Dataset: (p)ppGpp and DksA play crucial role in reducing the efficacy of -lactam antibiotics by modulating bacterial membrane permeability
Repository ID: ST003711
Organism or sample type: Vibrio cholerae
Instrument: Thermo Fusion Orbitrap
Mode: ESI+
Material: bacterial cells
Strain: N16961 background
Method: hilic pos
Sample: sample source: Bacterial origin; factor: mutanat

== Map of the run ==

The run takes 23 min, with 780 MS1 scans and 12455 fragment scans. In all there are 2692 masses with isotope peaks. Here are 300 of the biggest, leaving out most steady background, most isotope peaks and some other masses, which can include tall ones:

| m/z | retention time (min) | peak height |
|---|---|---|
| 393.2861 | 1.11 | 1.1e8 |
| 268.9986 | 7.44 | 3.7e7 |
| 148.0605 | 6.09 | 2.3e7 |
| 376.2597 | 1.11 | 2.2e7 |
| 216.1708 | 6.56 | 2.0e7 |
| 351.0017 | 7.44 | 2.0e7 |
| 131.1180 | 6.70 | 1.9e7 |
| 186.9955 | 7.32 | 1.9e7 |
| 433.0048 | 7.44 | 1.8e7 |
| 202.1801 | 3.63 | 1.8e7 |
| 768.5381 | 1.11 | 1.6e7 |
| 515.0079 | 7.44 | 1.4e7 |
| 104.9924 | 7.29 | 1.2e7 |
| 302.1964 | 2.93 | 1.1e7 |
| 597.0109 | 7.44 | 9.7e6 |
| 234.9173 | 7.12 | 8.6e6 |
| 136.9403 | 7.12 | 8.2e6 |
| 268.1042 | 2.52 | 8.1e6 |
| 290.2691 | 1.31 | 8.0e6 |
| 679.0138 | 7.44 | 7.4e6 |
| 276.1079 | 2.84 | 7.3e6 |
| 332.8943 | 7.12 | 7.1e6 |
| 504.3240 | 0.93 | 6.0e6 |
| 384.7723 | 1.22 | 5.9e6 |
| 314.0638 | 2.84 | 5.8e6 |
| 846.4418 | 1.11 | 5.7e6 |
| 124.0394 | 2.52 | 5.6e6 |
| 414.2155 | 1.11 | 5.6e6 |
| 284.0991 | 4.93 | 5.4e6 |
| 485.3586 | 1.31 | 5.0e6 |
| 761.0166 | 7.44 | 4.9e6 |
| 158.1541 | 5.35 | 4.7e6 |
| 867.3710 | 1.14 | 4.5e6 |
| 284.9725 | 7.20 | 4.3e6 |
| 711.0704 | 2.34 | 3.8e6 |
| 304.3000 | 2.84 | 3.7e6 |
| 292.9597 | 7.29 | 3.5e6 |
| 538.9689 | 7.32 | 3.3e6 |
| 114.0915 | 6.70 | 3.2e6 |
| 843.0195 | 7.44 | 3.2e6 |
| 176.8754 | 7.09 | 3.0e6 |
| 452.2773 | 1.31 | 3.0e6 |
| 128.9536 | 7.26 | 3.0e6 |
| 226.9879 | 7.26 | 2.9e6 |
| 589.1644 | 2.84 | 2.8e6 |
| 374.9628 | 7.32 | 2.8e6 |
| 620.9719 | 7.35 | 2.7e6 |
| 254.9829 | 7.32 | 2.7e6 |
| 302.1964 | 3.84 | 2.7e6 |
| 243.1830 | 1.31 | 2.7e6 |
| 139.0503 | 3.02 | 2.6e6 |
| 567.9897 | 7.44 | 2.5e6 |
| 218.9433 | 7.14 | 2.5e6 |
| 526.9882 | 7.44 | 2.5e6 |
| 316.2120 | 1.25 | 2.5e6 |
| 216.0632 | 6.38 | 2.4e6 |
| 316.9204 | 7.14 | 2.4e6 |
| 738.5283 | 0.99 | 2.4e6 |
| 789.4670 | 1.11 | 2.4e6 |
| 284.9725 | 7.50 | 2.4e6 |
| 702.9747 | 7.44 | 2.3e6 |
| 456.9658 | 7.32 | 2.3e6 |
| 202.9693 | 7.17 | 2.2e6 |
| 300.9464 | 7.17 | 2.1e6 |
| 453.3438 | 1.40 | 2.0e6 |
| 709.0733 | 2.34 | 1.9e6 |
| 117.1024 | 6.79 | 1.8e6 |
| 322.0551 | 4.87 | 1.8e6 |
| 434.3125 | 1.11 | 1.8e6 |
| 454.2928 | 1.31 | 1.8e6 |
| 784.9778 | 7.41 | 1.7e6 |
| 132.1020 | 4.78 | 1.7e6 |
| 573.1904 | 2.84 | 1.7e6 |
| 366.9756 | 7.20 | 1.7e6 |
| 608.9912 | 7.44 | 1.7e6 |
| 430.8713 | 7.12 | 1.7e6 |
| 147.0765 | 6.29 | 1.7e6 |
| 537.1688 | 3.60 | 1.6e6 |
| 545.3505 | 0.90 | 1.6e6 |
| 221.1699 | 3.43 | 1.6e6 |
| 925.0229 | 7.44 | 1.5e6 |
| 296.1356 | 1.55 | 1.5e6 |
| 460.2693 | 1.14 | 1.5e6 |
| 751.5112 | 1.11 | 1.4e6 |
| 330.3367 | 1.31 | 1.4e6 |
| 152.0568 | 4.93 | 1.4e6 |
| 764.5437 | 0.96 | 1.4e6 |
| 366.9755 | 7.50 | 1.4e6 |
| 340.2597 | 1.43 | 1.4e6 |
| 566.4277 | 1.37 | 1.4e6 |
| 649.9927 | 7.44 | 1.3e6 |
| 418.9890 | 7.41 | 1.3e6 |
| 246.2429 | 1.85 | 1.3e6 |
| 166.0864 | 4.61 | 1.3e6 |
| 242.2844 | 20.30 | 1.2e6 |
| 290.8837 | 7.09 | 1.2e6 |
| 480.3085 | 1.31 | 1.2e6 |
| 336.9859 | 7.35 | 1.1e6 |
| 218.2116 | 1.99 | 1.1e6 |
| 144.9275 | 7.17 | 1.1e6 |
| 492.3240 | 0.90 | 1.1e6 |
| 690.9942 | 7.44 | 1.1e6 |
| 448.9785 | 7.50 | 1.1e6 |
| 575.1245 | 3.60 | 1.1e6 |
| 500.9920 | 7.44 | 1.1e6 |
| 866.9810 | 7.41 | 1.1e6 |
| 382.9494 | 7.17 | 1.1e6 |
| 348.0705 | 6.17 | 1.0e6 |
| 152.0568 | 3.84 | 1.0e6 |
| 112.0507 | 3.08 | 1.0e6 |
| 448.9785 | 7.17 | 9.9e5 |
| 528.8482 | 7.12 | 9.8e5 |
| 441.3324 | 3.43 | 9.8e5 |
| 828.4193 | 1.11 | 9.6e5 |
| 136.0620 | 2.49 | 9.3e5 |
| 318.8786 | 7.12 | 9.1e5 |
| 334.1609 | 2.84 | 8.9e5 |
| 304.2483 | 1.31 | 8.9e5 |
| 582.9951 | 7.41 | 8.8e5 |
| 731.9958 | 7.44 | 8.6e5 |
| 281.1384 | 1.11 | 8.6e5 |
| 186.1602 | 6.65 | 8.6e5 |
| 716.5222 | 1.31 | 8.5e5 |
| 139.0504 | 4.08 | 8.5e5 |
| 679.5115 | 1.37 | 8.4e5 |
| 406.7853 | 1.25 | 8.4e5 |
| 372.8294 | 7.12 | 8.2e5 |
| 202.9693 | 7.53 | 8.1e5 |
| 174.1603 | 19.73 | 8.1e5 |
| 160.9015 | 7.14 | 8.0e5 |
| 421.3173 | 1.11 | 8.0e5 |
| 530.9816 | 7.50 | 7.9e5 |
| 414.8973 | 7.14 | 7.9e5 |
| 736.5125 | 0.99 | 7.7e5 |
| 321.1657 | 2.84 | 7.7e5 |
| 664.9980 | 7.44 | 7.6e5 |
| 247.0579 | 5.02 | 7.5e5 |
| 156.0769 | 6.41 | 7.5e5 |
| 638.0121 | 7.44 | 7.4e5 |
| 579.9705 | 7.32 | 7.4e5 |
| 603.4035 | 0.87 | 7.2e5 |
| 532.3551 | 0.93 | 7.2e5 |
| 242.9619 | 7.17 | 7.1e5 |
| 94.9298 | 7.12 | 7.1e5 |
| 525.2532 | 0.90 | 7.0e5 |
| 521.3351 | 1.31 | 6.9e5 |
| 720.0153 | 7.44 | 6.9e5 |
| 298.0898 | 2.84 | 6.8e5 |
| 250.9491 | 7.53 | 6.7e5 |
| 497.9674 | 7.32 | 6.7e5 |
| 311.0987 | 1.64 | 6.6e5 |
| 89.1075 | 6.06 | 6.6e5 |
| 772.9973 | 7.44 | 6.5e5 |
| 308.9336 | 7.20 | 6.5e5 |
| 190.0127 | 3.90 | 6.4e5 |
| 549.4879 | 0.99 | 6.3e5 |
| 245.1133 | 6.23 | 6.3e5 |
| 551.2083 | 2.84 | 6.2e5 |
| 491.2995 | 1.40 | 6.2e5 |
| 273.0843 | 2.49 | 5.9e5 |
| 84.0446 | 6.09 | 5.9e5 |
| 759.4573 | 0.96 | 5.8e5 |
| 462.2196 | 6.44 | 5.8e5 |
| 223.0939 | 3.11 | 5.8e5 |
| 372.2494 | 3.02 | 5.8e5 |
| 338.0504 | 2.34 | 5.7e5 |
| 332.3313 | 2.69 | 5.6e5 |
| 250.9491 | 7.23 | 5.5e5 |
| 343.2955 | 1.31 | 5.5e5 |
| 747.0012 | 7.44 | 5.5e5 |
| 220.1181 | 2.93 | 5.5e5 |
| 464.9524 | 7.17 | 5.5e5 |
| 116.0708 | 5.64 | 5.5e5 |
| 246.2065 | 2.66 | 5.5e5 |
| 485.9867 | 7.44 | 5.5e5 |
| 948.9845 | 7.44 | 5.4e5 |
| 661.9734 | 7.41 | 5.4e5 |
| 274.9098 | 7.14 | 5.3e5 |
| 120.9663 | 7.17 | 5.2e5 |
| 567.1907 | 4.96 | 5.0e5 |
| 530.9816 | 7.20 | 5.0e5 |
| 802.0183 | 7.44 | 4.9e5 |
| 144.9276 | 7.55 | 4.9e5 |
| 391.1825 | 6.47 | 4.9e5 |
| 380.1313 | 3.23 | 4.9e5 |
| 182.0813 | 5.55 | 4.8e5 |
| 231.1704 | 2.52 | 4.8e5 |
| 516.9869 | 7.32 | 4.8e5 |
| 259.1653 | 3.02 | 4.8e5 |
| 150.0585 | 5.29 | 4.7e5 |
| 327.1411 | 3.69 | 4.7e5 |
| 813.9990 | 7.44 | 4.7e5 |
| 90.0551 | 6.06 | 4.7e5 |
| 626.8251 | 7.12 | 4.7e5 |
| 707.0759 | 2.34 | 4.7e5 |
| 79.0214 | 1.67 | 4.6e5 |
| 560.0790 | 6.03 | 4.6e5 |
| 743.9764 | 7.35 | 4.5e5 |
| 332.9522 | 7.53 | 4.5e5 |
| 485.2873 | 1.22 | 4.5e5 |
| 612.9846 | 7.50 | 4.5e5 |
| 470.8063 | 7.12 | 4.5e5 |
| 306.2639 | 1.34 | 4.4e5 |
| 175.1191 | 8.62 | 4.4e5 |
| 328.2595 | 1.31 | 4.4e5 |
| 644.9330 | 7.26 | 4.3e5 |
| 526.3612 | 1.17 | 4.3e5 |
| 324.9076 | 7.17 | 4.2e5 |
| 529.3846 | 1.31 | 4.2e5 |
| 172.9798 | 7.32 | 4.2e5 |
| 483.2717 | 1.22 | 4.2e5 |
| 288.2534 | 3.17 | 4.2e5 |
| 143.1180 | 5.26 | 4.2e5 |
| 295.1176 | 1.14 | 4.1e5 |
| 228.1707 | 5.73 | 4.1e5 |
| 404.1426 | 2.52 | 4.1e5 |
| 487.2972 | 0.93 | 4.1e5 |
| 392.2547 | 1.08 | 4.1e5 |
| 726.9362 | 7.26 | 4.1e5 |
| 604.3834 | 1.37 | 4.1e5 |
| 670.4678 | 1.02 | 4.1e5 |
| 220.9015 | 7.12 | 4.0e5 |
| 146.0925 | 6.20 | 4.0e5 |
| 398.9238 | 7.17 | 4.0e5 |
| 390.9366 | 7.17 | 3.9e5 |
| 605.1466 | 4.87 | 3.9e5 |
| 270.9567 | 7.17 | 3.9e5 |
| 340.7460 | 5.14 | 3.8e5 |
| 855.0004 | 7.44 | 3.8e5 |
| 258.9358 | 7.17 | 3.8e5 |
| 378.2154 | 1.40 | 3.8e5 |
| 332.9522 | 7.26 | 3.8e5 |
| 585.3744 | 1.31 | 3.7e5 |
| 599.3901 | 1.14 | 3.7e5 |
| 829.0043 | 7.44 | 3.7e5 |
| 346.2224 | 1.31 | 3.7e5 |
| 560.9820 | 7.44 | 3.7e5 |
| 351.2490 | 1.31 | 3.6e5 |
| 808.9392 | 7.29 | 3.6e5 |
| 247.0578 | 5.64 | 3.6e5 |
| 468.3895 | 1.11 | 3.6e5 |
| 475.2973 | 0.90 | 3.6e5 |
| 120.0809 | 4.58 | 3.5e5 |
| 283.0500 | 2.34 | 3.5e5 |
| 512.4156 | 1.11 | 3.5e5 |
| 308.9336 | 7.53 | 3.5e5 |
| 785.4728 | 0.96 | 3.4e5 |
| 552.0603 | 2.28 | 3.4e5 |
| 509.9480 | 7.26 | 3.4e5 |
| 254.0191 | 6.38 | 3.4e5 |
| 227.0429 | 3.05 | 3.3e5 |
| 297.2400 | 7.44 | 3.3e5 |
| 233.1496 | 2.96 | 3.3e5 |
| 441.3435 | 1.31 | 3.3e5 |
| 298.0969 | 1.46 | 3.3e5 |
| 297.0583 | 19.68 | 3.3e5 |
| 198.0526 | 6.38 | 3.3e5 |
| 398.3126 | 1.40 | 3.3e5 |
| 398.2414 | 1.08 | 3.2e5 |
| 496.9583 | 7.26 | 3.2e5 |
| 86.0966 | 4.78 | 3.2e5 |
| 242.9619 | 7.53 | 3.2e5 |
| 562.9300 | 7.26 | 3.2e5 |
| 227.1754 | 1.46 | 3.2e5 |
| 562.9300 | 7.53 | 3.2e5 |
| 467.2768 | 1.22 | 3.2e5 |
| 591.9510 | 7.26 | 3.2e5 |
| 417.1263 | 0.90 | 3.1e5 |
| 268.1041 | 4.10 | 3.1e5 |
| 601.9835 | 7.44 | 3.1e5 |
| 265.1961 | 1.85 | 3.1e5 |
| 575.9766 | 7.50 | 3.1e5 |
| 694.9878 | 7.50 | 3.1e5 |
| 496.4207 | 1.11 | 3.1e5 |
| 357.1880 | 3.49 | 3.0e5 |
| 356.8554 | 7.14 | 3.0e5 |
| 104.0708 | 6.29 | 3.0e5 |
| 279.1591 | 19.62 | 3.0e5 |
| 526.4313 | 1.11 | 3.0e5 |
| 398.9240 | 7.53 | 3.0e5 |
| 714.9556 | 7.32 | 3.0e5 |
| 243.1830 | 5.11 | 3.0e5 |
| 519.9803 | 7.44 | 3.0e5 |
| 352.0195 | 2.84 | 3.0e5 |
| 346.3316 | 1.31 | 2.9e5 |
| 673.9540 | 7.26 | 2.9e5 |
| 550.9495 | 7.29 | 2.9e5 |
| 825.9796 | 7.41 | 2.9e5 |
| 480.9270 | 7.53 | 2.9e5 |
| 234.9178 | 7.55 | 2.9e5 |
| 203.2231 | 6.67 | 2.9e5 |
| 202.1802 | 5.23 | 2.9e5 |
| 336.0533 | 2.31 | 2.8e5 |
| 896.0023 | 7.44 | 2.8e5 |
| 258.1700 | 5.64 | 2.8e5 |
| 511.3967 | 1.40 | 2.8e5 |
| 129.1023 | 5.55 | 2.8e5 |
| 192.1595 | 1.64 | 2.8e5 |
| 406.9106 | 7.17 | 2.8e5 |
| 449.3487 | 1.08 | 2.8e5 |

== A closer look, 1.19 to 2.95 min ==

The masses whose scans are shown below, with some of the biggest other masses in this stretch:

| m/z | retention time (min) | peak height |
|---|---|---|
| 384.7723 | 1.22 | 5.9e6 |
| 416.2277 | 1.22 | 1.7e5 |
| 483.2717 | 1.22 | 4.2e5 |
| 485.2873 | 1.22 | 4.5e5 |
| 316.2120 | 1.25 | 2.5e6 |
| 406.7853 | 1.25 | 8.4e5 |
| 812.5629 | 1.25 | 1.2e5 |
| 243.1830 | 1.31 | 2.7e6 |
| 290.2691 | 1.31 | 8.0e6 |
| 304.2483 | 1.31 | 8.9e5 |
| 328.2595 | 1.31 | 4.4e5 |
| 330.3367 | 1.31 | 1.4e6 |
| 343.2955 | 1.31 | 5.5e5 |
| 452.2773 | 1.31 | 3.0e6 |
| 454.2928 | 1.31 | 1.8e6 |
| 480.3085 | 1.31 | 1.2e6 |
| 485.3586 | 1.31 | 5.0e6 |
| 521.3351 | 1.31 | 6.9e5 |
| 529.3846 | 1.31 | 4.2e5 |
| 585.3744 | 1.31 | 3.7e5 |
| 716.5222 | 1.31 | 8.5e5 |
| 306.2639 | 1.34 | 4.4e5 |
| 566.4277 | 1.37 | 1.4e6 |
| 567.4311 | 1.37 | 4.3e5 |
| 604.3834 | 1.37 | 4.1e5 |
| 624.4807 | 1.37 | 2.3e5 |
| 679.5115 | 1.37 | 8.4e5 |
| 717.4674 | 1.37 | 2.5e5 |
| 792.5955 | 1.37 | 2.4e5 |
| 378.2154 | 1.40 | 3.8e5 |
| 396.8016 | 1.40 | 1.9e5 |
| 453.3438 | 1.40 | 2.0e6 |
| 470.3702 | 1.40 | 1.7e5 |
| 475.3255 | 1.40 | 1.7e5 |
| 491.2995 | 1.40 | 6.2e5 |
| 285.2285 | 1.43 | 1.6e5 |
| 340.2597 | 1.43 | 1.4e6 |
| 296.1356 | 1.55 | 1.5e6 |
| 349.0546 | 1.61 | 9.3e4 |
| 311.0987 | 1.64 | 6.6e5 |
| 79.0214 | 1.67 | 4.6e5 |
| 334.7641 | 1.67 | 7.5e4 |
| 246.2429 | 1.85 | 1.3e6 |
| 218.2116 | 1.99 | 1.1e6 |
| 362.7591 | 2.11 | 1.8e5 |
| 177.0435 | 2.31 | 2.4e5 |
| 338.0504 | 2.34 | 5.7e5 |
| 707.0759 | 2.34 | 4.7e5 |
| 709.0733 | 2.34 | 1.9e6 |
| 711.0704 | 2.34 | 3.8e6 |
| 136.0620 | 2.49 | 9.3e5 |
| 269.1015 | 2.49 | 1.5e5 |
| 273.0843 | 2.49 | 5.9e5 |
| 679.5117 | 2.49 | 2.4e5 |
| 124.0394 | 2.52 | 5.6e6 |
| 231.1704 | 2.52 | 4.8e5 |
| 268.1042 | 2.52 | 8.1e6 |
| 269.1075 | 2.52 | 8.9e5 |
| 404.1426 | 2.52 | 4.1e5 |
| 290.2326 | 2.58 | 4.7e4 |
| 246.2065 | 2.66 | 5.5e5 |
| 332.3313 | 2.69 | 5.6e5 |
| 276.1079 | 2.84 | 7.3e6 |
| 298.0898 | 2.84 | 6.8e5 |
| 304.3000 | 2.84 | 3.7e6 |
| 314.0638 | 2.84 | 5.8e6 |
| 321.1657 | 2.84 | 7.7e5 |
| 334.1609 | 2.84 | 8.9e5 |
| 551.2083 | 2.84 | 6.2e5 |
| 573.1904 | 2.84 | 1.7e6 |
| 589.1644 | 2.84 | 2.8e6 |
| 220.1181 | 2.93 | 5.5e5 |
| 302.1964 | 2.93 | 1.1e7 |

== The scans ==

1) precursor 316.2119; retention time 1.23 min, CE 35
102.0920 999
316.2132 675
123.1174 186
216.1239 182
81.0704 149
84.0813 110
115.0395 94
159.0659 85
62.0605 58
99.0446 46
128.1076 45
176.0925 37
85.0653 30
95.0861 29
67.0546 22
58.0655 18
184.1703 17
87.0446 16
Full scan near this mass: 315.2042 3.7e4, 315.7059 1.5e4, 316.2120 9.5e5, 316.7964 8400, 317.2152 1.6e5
Assigned ions: 216.1239 C10H18NO4+, 123.1174 C9H15+, 102.0920 C5H12NO+, 81.0704 C6H9+. [M+H]+ of C16H29NO5; a weak lead is COC(=O)CCC(=O)OCCN1C(C)(C)CC(O)CC1(C)C or something close to it. (p = 0.52).
Possible structures for C16H29NO5 [M+H]+ (probability):
COC(=O)CCC(=O)OCCN1C(C)(C)CC(O)CC1(C)C: 0.32
C=C(CC(=O)OC)OOCCN1C(C)(C)CC(O)CC1(C)C: 0.06
COC(=O)CCC(=O)OCCN1C(C)(C)CCC(O)C1(C)C: 0.05
COC(=O)CCC(=O)OC1CC(C)(C)N(CCO)C(C)(C)C1 (in silico): 0.03
something else: 0.54

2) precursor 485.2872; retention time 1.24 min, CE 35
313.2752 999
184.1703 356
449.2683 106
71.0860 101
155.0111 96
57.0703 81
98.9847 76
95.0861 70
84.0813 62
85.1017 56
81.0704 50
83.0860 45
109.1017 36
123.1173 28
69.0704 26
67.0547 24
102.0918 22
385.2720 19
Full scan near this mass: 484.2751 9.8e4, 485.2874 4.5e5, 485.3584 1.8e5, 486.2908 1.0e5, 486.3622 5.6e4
Mass differences fit 2 H2O to 449.2683. Peaks explained: 449.2683 C22H42O7P+, 313.2752 C19H37O3+, 71.0860 C5H11+. Tentatively the lipid LPG 16:0 (C22H45O9P, [M+H]+). (p = 0.67)

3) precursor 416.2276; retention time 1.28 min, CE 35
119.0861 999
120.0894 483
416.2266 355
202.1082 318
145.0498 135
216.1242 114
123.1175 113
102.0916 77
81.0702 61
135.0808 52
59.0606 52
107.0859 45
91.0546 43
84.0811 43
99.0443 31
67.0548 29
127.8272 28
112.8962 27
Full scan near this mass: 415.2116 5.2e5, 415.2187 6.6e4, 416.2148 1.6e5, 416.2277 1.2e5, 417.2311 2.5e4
Unassigned. The spectrum may be mixed.

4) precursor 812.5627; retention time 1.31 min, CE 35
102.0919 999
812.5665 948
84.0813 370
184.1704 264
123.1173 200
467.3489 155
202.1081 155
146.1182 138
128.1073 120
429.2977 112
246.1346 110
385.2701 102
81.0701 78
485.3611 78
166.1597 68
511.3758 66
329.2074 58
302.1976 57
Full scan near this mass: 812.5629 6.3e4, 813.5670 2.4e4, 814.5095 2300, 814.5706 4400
Unassigned.

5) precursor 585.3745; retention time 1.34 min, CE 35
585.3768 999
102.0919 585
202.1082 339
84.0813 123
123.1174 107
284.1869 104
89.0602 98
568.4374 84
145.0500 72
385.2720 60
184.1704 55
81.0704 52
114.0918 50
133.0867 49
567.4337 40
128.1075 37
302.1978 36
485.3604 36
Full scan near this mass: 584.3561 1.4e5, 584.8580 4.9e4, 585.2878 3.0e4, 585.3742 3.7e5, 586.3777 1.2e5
Best ion formula, uncertain: C30H53N2O9+. (p = 0.69).
Possible structures for C30H52N2O9 [M+H]+ (probability):
CC1(C)CC(OC(=O)CCC(=O)OC2CC(C)(C)N(CCOC(=O)CCC(=O)O)C(C)(C)C2)CC(C)(C)N1CCO (in silico): 0.10
something else: 0.90

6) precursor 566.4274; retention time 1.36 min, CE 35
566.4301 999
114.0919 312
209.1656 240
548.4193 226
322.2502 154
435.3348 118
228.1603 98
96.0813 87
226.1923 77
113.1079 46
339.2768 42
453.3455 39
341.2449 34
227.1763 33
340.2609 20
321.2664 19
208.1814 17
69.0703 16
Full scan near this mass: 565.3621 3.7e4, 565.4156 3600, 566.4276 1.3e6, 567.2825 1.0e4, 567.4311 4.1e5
Mass differences fit H2O to 548.4193. [M+H]+ of C30H55N5O5; best candidate, uncertain: O=C1CCCCCNC(=O)CCCCCNC(=O)CCCCCNC(=O)CCCCCNC(=O)CCCCCN1. (p = 0.58).
Possible structures for C30H55N5O5 [M+H]+ (probability):
O=C1CCCCCNC(=O)CCCCCNC(=O)CCCCCNC(=O)CCCCCNC(=O)CCCCCN1: 0.58
something else: 0.42

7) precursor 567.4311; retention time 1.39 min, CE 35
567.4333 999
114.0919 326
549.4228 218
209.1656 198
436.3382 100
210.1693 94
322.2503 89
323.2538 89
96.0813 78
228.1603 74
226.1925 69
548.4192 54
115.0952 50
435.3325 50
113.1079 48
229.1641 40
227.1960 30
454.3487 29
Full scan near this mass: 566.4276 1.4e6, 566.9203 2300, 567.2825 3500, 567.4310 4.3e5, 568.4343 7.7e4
Mass differences fit H2O to 549.4228. [M+H]+ of C30H55N5O5; best candidate, uncertain: O=C1CCCCCNC(=O)CCCCCNC(=O)CCCCCNC(=O)CCCCCNC(=O)CCCCCN1. What was isolated is the M+1 isotope of that ion. (p = 0.53)

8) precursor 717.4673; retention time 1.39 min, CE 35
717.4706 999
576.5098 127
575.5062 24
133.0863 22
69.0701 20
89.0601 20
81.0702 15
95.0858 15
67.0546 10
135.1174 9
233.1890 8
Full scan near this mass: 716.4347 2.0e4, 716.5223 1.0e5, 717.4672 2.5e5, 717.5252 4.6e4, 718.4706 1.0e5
Best ion formula, uncertain: C36H66KN6O6+. Another ion of the same compound would help confirm this.

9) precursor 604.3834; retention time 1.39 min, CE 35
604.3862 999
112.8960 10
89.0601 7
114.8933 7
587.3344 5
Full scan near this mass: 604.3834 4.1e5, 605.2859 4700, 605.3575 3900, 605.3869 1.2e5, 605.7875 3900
Comes out with scan 6, and together they fit one molecule, C30H55N5O5, as [M+H]+ there and [M+K]+ here. The ion is then C30H55KN5O5+.

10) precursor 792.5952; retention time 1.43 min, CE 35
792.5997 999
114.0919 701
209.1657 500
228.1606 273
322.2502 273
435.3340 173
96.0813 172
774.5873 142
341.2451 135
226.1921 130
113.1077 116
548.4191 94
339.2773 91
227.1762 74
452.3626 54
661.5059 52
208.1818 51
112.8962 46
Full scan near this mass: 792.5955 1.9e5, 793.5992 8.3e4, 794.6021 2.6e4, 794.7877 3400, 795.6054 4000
Mass differences fit H2O to 774.5873.

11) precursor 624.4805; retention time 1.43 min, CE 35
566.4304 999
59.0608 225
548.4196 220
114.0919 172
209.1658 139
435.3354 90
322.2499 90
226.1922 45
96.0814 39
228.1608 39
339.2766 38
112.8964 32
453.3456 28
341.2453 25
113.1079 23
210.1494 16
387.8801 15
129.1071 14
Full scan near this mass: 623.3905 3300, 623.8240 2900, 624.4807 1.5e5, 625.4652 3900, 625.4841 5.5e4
Best ion formula, uncertain: C32H62N7O5+. Another ion of the same compound would help confirm this. (p = 0.54)

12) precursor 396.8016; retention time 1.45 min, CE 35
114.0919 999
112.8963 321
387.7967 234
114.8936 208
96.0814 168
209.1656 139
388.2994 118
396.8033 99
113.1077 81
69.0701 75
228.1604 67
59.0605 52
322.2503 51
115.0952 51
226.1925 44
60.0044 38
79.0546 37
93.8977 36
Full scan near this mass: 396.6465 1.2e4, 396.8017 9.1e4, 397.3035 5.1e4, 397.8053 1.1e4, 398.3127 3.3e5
Reads as multiply charged ion. Another ion of the same compound would help confirm this. (p = 0.90)

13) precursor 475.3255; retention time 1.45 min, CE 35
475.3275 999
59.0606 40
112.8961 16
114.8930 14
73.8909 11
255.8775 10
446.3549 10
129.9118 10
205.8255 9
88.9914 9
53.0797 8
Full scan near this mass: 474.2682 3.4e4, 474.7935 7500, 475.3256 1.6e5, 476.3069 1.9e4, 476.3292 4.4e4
Best ion formula, uncertain: C24H44N4NaO4+. Another ion of the same compound would help confirm this.

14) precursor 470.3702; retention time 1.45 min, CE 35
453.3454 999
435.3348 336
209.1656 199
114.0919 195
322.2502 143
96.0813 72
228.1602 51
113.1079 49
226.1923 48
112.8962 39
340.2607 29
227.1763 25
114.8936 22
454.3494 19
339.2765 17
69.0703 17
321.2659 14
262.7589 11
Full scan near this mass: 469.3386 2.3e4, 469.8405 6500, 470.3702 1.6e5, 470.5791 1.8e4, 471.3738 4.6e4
Comes out with scan 13, and together they fit one molecule, C24H44N4O4, as [M+Na]+ there and [M+NH4]+ here. Mass differences fit NH3 to 453.3454, H2O + NH3 to 435.3348. [M+NH4]+ of C24H44N4O4; best candidate, uncertain: O=C1CCCCCNC(=O)CCCCCNC(=O)CCCCCNC(=O)CCCCCN1. (p = 0.63). Likely class: Lactams.
Possible structures for C24H44N4O4 [M+NH4]+ (probability):
O=C1CCCCCNC(=O)CCCCCNC(=O)CCCCCNC(=O)CCCCCN1: 0.63
something else: 0.37

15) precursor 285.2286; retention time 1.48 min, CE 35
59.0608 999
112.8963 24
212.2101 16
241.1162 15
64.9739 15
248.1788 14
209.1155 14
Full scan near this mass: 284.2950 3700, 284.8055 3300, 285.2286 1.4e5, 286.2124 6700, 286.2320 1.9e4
Candidate ion formulas, none certain: C14H29N4O2+ 0.47.

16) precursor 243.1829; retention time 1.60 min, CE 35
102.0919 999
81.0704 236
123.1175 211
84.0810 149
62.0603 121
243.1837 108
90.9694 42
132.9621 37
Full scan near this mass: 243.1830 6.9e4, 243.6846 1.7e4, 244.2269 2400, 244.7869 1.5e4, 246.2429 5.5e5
Unknown.

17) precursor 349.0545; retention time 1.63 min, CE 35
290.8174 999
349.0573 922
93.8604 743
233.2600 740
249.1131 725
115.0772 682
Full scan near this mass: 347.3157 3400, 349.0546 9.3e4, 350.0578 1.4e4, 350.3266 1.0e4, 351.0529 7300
The ion is C12H14KN4O6+. Another ion of the same compound would help confirm this. Much of the strong signal is not assigned to this ion.

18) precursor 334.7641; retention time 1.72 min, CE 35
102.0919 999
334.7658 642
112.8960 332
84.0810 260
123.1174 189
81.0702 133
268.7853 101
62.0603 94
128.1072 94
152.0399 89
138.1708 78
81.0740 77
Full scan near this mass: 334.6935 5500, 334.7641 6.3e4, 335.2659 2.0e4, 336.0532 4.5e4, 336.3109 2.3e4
No confident match or formula.

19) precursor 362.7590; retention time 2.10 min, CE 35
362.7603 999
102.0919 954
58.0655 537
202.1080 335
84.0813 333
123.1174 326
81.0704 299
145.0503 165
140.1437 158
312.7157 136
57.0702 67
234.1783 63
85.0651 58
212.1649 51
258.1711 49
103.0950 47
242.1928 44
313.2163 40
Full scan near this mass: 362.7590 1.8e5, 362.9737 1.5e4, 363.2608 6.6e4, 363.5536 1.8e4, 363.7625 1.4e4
Reads as multiply charged ion. Another ion of the same compound would help confirm this. (p = 0.90)

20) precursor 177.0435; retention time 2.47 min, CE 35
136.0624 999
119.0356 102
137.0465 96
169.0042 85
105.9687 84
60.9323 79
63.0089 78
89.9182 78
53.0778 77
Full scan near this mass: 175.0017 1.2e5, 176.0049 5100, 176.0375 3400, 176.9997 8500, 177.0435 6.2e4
No confident match or formula.

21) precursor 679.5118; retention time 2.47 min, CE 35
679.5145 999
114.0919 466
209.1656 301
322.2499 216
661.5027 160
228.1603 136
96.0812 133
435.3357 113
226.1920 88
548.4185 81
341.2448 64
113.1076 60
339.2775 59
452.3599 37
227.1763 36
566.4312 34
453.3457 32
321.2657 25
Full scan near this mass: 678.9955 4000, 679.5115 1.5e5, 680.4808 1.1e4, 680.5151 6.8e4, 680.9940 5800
Mass differences fit H2O to 661.5027. Best ion formula, uncertain: C36H67N6O6+. A better scan would help confirm this. (p = 0.88)

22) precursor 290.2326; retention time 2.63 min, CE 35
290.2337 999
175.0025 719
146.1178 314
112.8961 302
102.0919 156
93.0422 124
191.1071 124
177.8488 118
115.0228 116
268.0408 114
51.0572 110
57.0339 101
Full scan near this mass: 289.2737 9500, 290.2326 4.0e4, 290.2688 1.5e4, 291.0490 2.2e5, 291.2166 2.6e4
Not annotated.

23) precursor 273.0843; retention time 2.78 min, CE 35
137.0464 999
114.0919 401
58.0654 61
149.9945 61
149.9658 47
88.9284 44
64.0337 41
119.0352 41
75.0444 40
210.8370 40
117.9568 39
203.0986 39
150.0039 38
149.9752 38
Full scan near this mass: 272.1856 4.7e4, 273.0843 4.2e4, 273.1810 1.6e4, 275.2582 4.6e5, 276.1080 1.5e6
The ion is C10H9N8O2+. A better scan would help confirm this. (p = 0.96)

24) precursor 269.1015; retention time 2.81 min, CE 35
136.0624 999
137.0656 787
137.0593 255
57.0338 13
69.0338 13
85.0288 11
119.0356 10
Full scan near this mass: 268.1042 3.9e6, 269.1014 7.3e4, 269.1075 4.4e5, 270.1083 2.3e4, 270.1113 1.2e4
No confident match or formula. The spectrum may be mixed.

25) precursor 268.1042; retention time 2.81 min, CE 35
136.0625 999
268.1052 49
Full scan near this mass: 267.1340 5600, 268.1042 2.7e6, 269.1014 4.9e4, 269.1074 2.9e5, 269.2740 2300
Mass differences fit C5H8O4 to 136.0625. The ion is C10H14N5O4+. A better scan would help confirm this. (p = 0.95).
Possible structures for C10H13N5O4 [M+H]+ (probability):
Adenosine, Nc1ncnc2c1ncn2C1OC(CO)C(O)C1O: 0.31
2-(hydroxymethyl)-5-(2-imino-1H-purin-9-yl)oxolane-3,4-diol, N=c1nc2c(c[nH]1)ncn2C1OC(CO)C(O)C1O: 0.06
something else: 0.63

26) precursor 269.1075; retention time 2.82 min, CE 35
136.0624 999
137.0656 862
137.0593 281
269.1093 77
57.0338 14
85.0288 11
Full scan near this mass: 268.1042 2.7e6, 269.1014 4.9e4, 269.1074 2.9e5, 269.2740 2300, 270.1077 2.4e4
Mass differences fit C5H8O4 to 137.0656. The ion is C10H14N5O4+. What was isolated is the M+1 isotope of that ion. (p = 0.95)

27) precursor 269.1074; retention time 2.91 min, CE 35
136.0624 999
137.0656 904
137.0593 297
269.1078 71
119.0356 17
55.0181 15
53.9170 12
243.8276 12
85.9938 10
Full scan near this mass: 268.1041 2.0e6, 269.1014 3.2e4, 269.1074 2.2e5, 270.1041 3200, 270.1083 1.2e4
Mass differences fit C5H8O4 to 137.0656. The ion is C10H14N5O4+. What was isolated is the M+1 isotope of that ion. (p = 0.95)

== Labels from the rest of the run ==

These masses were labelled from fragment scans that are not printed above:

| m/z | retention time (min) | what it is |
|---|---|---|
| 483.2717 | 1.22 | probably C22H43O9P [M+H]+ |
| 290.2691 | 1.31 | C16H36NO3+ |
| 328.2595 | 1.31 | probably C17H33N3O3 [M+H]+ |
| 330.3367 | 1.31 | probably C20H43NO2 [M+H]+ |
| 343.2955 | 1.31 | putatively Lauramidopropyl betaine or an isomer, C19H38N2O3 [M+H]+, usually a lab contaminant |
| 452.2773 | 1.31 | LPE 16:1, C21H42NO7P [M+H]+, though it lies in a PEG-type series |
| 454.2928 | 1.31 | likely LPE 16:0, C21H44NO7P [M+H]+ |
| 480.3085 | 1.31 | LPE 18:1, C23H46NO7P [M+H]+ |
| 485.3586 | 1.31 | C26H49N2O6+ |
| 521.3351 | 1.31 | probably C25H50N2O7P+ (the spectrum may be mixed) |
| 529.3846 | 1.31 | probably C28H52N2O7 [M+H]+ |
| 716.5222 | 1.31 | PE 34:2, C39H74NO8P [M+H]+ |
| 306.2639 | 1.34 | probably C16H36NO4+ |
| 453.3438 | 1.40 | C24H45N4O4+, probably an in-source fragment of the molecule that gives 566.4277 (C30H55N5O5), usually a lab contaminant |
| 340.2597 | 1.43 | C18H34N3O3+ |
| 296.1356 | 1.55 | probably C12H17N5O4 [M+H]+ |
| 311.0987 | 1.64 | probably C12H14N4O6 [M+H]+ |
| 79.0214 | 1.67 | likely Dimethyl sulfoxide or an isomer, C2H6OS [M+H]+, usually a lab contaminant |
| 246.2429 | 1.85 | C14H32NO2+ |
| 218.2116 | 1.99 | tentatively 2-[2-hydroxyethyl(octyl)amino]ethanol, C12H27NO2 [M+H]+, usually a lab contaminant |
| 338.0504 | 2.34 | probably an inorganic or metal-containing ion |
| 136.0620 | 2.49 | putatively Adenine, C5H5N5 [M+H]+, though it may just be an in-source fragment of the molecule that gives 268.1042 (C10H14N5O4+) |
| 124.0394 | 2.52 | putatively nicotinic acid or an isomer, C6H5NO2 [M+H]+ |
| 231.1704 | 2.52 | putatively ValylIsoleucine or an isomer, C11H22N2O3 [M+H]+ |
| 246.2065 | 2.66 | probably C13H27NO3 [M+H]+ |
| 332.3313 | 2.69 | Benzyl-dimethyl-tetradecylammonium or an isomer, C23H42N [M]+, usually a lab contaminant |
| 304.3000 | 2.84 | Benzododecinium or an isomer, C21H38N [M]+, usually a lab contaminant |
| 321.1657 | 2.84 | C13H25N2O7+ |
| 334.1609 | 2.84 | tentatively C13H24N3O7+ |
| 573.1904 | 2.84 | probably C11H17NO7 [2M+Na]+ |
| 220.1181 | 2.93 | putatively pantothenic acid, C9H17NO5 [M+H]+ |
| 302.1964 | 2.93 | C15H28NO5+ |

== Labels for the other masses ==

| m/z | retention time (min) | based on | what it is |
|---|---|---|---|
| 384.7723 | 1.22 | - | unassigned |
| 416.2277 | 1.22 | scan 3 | unassigned |
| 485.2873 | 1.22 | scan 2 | tentatively LPG 16:0, C22H45O9P [M+H]+ |
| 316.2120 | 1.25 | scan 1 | tentatively COC(=O)CCC(=O)OCCN1C(C)(C)CC(O)CC1(C)C or an isomer, C16H29NO5 [M+H]+, usually a lab contaminant |
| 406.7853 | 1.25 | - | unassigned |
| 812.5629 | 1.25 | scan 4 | unassigned |
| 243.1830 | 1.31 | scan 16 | unassigned |
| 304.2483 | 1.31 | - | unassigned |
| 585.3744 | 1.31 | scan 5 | tentatively C30H53N2O9+ |
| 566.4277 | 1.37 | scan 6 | tentatively O=C1CCCCCNC(=O)CCCCCNC(=O)CCCCCNC(=O)CCCCCNC(=O)CCCCCN1, C30H55N5O5 [M+H]+, usually a lab contaminant |
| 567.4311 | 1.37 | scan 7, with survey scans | probably an isotope peak of 566.4277 |
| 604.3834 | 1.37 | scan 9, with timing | probably [M+K]+ of the molecule that gives 566.4277 (C30H55N5O5), usually a lab contaminant |
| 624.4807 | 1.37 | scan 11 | tentatively C32H62N7O5+ |
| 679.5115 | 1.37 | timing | probably [2M+H]+ of the molecule that gives 340.2597 (C18H33N3O3) |
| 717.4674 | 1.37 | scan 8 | tentatively C36H66KN6O6+ |
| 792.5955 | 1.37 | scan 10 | unassigned |
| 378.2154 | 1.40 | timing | probably [M+K]+ of the molecule that gives 340.2597 (C18H33N3O3) |
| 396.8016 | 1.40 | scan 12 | probably a multiply charged ion |
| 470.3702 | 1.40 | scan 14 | tentatively O=C1CCCCCNC(=O)CCCCCNC(=O)CCCCCNC(=O)CCCCCN1, C24H44N4O4 [M+NH4]+, usually a lab contaminant |
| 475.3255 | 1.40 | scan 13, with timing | probably [M+Na]+ of the molecule that gives 470.3702 (tentatively O=C1CCCCCNC(=O)CCCCCNC(=O)CCCCCNC(=O)CCCCCN1), usually a lab contaminant |
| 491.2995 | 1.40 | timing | probably [M+K]+ of the molecule that gives 470.3702 (tentatively O=C1CCCCCNC(=O)CCCCCNC(=O)CCCCCNC(=O)CCCCCN1), usually a lab contaminant |
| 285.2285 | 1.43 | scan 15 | unassigned |
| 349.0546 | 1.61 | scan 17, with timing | probably [M+K]+ of the molecule that gives 311.0987 (C12H14N4O6) |
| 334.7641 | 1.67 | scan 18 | unassigned |
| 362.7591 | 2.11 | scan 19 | probably a multiply charged ion |
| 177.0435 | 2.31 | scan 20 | unassigned |
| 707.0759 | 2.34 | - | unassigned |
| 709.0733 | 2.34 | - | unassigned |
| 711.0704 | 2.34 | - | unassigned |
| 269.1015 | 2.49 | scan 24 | unassigned |
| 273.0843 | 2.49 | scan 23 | probably C10H9N8O2+ |
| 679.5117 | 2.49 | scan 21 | tentatively C36H67N6O6+ |
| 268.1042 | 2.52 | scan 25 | probably C10H14N5O4+ |
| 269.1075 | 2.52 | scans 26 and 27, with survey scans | probably an isotope peak of 268.1042 |
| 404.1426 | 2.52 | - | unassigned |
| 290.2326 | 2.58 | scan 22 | unassigned |
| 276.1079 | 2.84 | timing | probably [M+H]+ of the molecule that gives 573.1904 (C11H17NO7) |
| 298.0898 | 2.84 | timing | probably [M+Na]+ of the molecule that gives 573.1904 (C11H17NO7) |
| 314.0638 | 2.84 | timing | probably [M+K]+ of the molecule that gives 573.1904 (C11H17NO7) |
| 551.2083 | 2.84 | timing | probably [2M+H]+ of the molecule that gives 573.1904 (C11H17NO7) |
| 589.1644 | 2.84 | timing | probably [2M+K]+ of the molecule that gives 573.1904 (C11H17NO7) |

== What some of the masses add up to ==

- At 1.37 min, 3 masses probably come from one molecule, tentatively O=C1CCCCCNC(=O)CCCCCNC(=O)CCCCCNC(=O)CCCCCNC(=O)CCCCCN1 (C30H55N5O5), usually a lab contaminant: 566.4277 [M+H]+, 604.3834 [M+K]+ and 453.3438 fragment.
- At 1.40 min, 3 masses probably come from one molecule, tentatively O=C1CCCCCNC(=O)CCCCCNC(=O)CCCCCNC(=O)CCCCCN1 (C24H44N4O4), usually a lab contaminant: 470.3702 [M+NH4]+, 475.3255 [M+Na]+ and 491.2995 [M+K]+.
- At 1.43 min, 3 masses probably come from one molecule, C18H33N3O3: 340.2597 [M+H]+, 378.2154 [M+K]+ and 679.5115 [2M+H]+.
- At 1.64 min, 2 masses probably come from one molecule, C12H14N4O6: 311.0987 [M+H]+ and 349.0546 [M+K]+.
- At 2.84 min, 6 masses probably come from one molecule, C11H17NO7: 573.1904 [2M+Na]+, 276.1079 [M+H]+, 298.0898 [M+Na]+, 314.0638 [M+K]+, 551.2083 [2M+H]+ and 589.1644 [2M+K]+.